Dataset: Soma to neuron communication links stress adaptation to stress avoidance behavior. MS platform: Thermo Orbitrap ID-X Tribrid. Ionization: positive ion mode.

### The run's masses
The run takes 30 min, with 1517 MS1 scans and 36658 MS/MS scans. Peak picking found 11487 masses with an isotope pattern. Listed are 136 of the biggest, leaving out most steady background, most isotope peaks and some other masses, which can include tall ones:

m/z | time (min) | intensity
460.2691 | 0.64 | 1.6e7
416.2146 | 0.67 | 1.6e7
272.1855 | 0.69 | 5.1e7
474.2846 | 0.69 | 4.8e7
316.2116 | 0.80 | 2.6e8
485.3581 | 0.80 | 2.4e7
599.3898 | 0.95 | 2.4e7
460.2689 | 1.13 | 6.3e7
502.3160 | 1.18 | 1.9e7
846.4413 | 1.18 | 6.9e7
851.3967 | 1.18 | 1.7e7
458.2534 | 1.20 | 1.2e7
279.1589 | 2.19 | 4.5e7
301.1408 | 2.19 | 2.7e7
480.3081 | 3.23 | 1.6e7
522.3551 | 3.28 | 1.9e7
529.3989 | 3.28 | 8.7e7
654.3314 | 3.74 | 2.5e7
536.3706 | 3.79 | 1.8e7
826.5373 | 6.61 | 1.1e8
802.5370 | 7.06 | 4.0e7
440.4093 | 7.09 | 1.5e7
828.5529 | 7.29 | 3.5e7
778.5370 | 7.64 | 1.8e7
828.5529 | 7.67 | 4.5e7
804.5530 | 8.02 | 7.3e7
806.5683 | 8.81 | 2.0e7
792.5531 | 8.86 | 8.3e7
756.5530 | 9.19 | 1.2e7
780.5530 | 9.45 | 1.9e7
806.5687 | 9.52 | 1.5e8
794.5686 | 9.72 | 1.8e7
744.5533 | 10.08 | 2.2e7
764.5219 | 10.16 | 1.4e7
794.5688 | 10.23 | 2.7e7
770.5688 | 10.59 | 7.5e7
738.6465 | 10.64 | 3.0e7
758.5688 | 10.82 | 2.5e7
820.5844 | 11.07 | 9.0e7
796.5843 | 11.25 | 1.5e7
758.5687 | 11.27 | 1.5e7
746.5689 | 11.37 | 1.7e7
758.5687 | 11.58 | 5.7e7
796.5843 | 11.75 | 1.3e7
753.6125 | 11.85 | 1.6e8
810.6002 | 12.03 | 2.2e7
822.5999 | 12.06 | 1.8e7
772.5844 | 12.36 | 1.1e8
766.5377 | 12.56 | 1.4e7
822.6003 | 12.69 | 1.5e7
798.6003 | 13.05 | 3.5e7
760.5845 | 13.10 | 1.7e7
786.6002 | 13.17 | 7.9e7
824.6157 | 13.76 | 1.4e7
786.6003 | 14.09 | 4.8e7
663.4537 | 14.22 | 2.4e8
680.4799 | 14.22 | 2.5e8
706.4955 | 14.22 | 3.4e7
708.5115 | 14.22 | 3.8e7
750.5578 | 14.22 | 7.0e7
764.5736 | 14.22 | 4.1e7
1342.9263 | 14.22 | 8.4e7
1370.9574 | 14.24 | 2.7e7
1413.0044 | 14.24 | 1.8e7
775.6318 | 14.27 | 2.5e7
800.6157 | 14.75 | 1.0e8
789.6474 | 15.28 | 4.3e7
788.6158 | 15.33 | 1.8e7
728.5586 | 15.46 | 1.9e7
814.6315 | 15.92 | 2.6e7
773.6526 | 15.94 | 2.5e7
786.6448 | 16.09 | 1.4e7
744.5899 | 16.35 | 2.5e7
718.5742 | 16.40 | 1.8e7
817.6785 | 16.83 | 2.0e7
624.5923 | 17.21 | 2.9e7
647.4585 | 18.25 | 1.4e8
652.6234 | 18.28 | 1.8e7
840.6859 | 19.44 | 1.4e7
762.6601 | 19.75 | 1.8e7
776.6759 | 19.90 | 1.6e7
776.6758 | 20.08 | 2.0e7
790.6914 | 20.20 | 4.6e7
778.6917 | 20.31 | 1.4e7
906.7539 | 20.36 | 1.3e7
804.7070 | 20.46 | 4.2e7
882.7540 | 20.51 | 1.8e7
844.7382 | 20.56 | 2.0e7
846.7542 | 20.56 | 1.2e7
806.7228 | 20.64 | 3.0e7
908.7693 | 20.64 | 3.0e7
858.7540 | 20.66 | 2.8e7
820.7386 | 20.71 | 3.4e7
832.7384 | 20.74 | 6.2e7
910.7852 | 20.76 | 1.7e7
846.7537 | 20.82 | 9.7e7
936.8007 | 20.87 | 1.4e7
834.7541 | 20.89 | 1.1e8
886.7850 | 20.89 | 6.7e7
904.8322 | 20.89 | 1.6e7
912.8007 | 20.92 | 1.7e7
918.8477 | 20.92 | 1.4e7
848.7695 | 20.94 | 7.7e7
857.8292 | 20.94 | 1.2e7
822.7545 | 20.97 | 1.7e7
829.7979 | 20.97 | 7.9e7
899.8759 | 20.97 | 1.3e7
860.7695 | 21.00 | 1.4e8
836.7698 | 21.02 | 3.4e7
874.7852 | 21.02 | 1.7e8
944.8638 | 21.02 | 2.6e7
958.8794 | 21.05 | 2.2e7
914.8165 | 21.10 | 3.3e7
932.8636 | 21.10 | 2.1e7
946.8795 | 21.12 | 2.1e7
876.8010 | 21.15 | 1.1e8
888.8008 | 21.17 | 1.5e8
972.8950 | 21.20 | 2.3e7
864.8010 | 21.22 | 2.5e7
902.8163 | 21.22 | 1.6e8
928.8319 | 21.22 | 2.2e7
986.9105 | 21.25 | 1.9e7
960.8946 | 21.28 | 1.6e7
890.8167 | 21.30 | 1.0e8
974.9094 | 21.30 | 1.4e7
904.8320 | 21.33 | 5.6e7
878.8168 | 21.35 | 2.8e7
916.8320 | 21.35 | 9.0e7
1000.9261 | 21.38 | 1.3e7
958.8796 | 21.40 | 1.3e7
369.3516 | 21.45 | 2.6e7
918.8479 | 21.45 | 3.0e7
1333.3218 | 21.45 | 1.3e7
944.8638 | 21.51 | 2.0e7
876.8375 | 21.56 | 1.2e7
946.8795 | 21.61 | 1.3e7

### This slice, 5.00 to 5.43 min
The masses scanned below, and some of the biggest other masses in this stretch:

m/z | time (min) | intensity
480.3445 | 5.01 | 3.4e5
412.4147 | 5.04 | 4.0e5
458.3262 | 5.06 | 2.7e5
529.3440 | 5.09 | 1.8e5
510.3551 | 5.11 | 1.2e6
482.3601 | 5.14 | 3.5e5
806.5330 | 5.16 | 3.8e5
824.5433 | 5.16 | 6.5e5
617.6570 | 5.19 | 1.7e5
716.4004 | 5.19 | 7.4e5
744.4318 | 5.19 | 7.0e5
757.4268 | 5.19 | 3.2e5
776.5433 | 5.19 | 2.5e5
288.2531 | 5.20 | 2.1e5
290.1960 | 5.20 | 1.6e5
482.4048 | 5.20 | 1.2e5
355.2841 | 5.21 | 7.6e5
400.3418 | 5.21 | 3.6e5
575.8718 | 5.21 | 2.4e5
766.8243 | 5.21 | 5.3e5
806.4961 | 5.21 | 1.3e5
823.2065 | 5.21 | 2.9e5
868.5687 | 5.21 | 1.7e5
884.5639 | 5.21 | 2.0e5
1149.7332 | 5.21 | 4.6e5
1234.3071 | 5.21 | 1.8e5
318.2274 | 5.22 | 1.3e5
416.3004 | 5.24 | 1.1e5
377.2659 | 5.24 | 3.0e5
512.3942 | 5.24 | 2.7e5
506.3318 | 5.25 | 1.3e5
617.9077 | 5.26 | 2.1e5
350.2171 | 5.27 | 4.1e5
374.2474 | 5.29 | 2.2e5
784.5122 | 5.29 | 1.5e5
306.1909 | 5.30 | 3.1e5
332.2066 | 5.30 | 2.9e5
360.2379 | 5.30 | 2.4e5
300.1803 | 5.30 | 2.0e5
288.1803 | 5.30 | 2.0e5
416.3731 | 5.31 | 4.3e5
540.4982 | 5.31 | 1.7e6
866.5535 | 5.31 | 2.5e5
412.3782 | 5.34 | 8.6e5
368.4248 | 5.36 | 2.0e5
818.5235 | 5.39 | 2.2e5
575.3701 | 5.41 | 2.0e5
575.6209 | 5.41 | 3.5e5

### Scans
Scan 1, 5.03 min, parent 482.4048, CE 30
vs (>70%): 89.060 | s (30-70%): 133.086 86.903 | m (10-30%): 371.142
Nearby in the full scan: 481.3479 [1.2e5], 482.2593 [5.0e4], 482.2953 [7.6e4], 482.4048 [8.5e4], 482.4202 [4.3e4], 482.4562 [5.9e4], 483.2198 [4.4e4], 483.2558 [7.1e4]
Likely formula C25H52O7 ([M+NH4]+, ion C25H56NO7+). (p = 0.87) Likely class: Organooxygen compounds. This scan alone may not settle the call. The spectrum may be mixed.
Possible structures for C25H52O7 [M+NH4]+ (probability):
- CCCCCCCCCCCCCOCCOCCOCCOCCOCCOCCO: 0.25
- CCCCCCCCCCCC(C)OCCOCCOCCOCCOCCOCCO (in silico): 0.05
- something else: 0.70

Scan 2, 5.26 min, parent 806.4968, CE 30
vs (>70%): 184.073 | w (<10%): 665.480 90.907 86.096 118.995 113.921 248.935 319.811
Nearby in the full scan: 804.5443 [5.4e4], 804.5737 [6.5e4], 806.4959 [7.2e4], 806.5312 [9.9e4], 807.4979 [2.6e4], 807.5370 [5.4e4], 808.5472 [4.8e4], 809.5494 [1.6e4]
Likely formula C44H72NO10P ([M+H]+, ion C44H73NO10P+). (p = 0.75) The spectrum may be mixed.
Annotated peaks:
- m/z 184.073 C5H15NO4P+

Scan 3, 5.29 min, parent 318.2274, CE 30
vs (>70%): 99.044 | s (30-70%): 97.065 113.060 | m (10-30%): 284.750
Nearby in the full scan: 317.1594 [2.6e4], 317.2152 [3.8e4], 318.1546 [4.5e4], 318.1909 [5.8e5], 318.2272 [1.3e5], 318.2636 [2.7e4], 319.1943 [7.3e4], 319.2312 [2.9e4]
Composition C16H32NO5+; not identified further. (p = 0.95).
Annotated peaks:
- m/z 97.065 C6H9O+
- m/z 99.044 C5H7O2+
- m/z 113.060 C6H9O2+

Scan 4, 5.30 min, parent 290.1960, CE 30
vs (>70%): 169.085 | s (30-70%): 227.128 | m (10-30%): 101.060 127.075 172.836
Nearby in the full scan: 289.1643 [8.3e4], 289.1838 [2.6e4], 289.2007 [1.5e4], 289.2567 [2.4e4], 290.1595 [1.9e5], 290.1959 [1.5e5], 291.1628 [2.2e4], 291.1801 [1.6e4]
Tentative composition C14H28NO5+. This scan alone may not settle the call. Some main peaks are unassigned, so the spectrum may be mixed. The spectrum may be mixed.

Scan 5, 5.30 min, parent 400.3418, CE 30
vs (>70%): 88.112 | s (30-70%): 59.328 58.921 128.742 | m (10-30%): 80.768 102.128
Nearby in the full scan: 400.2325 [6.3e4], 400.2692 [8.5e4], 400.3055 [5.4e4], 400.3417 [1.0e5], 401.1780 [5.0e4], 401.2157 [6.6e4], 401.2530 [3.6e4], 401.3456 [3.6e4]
Tentative composition C23H46NO4+. (p = 0.89) The spectrum may be mixed.
Annotated peaks:
- m/z 88.112 C5H14N+
- m/z 102.128 C6H16N+

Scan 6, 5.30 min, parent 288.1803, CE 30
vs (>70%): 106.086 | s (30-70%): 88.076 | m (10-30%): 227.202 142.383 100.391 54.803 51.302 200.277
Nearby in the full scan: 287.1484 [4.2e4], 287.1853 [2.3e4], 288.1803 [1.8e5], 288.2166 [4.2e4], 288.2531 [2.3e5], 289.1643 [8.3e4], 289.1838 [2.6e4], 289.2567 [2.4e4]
Composition C14H26NO5+; not identified further. This scan alone may not settle the call. (p = 0.96) The spectrum may be mixed.
Annotated peaks:
- m/z 88.076 C4H10NO+
- m/z 106.086 C4H12NO2+

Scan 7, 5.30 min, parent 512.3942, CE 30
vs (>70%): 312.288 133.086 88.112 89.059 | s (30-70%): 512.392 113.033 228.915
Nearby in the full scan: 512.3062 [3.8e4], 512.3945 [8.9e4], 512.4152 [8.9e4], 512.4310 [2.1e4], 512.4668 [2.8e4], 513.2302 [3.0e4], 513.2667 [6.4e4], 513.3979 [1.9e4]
Likely formula C29H53NO6 ([M+H]+, ion C29H54NO6+). This scan alone may not settle the call. (p = 0.71) The spectrum may be mixed.
Annotated peaks:
- m/z 88.112 C5H14N+
- m/z 512.392 C29H54NO6+ (precursor)
Possible structures for C29H53NO6 [M+H]+ (probability):
- CCCCCCCCCCCCCC(=O)OCCN1C(C)(C)CC(OC(=O)CCC(=O)O)CC1(C)C (in silico): 0.13
- something else: 0.87

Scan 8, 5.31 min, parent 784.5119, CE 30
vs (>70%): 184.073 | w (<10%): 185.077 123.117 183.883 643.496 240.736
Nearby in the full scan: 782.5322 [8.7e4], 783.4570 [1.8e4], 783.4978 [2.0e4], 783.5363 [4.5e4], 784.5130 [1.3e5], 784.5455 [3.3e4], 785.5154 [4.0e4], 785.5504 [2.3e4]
Tentatively the lipid PC 34:5;O2 (C42H74NO10P, [M+H]+). (p = 0.65).
Annotated peaks:
- m/z 184.073 C5H15NO4P+

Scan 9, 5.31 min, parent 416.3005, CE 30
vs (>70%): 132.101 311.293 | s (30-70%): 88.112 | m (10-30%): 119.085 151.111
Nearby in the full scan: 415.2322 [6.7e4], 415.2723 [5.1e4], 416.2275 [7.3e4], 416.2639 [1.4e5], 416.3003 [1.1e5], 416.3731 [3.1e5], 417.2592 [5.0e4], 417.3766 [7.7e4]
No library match. Ranked ion formulas (unconfirmed): C22H42NO6+, score 0.83. Under C22H42NO6+: assigned product ions: 311.293 C20H39O2+, 151.111 C10H15O+, 132.101 C6H14NO2+, 119.085 C9H11+, 88.112 C5H14N+. The spectrum may be mixed.

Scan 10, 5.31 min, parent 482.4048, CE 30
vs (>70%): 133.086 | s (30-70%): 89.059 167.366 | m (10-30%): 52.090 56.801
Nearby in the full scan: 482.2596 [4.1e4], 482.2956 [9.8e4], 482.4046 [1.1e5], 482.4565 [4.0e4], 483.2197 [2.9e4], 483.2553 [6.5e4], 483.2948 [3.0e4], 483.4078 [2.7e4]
Likely formula C25H52O7 ([M+NH4]+, ion C25H56NO7+). (p = 0.89) The spectrum may be mixed.
Possible structures for C25H52O7 [M+NH4]+ (probability):
- CCCCCCCCCCCCCOCCOCCOCCOCCOCCOCCO: 0.15
- CC(C)CCCCCCCCCCOCCOCCOCCOCCOCCOCCO: 0.05
- something else: 0.80

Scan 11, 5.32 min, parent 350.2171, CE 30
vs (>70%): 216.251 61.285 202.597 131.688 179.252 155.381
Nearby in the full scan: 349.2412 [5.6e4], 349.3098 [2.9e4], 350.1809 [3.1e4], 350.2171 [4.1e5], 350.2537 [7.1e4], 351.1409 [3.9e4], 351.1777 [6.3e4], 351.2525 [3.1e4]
Tentative composition C16H32NO7+. This ion alone may not settle the call. Some main peaks are unassigned, so the spectrum may be mixed.

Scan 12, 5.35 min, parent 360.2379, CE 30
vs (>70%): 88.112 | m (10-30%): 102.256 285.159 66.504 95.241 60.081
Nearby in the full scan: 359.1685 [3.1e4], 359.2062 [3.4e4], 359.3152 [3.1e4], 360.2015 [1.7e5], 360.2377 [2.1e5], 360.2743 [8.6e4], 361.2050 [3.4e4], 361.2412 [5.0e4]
Composition C18H34NO6+; not identified further. This scan alone may not settle the call. (p = 0.92) The spectrum may be mixed.
Annotated peaks:
- m/z 60.081 C3H10N+
- m/z 88.112 C5H14N+

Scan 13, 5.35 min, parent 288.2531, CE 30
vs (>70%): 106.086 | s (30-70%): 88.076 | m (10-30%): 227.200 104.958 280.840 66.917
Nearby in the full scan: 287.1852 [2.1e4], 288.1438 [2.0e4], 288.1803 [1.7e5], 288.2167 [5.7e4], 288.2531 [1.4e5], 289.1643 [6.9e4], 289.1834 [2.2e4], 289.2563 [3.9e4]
[M+H]+ of C16H33NO3: Lauryl diethanolamide, CCCCCCCCCCCC(=O)N(CCO)CCO, or an isomer much like it. (p = 0.97). Likely class: Fatty Acyls.
Annotated peaks:
- m/z 88.076 C4H10NO+
- m/z 106.086 C4H12NO2+
- m/z 227.200 C14H27O2+ (C2H7NO lost)
Possible structures for C16H33NO3 [M+H]+ (probability):
- Lauryl diethanolamide, CCCCCCCCCCCC(=O)N(CCO)CCO: 0.16
- something else: 0.84

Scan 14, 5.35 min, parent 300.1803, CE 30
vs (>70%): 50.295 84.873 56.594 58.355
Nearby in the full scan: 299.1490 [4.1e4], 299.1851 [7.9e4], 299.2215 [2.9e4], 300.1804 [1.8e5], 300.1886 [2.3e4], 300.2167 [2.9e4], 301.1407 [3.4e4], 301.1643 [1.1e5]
Composition C15H26NO5+; not identified further. This scan alone may not settle the call. Some main peaks are unassigned, so the spectrum may be mixed.

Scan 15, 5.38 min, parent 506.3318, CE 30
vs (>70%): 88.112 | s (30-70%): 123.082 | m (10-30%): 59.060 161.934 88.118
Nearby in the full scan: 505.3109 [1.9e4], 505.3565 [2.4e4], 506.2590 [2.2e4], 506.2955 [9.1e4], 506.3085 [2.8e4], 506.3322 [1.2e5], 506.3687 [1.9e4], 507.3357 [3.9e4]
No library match. Formula: undetermined. By mass alone: 88.112 C5H14N+, 59.060 C2H7N2+. The spectrum may be mixed.

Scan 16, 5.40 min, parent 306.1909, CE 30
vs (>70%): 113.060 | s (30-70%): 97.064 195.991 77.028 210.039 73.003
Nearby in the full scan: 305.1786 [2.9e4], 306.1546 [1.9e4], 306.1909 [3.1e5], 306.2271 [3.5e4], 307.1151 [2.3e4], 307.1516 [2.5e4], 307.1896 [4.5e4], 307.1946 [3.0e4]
Tentative composition C14H28NO6+. This scan alone may not settle the call. Some main peaks are unassigned, so the spectrum may be mixed.

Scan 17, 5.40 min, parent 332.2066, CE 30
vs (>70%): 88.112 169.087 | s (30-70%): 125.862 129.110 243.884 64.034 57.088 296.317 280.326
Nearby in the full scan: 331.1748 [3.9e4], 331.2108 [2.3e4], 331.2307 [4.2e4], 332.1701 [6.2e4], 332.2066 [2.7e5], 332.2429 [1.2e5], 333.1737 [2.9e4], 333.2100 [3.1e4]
Composition C16H30NO6+; not identified further. This scan alone may not settle the call. Some main peaks are unassigned, so the spectrum may be mixed.

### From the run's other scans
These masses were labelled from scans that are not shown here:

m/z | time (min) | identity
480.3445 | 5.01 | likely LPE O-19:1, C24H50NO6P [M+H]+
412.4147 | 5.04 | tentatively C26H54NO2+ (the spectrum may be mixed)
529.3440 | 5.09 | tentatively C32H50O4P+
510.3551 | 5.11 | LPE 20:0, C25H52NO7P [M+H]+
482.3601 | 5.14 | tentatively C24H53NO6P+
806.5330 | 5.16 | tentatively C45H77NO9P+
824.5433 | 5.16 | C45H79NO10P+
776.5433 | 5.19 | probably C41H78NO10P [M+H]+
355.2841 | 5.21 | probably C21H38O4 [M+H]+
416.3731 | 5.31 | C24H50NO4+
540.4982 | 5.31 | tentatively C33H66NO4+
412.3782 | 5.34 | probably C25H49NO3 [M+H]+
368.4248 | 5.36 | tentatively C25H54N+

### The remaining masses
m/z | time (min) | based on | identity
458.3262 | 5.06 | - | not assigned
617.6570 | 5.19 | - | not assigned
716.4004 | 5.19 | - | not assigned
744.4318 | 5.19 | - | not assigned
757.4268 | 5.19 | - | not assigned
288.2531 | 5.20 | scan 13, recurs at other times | Lauryl diethanolamide or an isomer, C16H33NO3 [M+H]+, usually a lab contaminant (perhaps background, or a peak's tail)
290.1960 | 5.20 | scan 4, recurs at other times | tentatively C14H28NO5+ (the spectrum may be mixed) (perhaps background, or a peak's tail)
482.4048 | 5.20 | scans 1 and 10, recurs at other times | probably C25H52O7 [M+NH4]+ (the spectrum may be mixed) (perhaps background, or a peak's tail)
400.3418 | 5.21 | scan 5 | tentatively C23H46NO4+ (the spectrum may be mixed)
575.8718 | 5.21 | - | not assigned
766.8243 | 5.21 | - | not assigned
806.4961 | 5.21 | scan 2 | probably C44H72NO10P [M+H]+ (the spectrum may be mixed)
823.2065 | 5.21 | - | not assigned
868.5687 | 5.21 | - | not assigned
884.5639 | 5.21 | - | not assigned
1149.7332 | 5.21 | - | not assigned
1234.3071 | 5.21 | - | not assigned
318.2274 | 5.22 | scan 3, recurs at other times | C16H32NO5+ (perhaps background, or a peak's tail)
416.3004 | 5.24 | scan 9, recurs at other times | not assigned (perhaps background, or a peak's tail)
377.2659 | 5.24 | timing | probably [M+Na]+ of the molecule that gives 355.2841 (C21H38O4)
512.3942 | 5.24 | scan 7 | probably C29H53NO6 [M+H]+ (the spectrum may be mixed)
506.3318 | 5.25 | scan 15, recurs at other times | not assigned (perhaps background, or a peak's tail)
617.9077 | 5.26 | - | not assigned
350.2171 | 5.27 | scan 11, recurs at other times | tentatively C16H32NO7+ (the spectrum may be mixed) (perhaps background, or a peak's tail)
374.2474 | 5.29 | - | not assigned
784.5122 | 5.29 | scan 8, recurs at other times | tentatively PC 34:5;O2, C42H74NO10P [M+H]+ (perhaps background, or a peak's tail)
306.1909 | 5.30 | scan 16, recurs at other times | tentatively C14H28NO6+ (the spectrum may be mixed) (perhaps background, or a peak's tail)
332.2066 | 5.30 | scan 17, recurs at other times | probably C16H30NO6+ (the spectrum may be mixed) (perhaps background, or a peak's tail)
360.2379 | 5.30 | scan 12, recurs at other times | probably C18H34NO6+ (the spectrum may be mixed) (perhaps background, or a peak's tail)
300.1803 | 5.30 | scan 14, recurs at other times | probably C15H26NO5+ (the spectrum may be mixed) (perhaps background, or a peak's tail)
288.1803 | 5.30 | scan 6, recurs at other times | probably C14H26NO5+ (the spectrum may be mixed) (perhaps background, or a peak's tail)
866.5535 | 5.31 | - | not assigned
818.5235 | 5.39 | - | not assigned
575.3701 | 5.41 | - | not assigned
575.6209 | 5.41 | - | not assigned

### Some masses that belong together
- At 5.21 min, 2 masses probably come from one molecule, C21H38O4: 355.2841 [M+H]+ and 377.2659 [M+Na]+.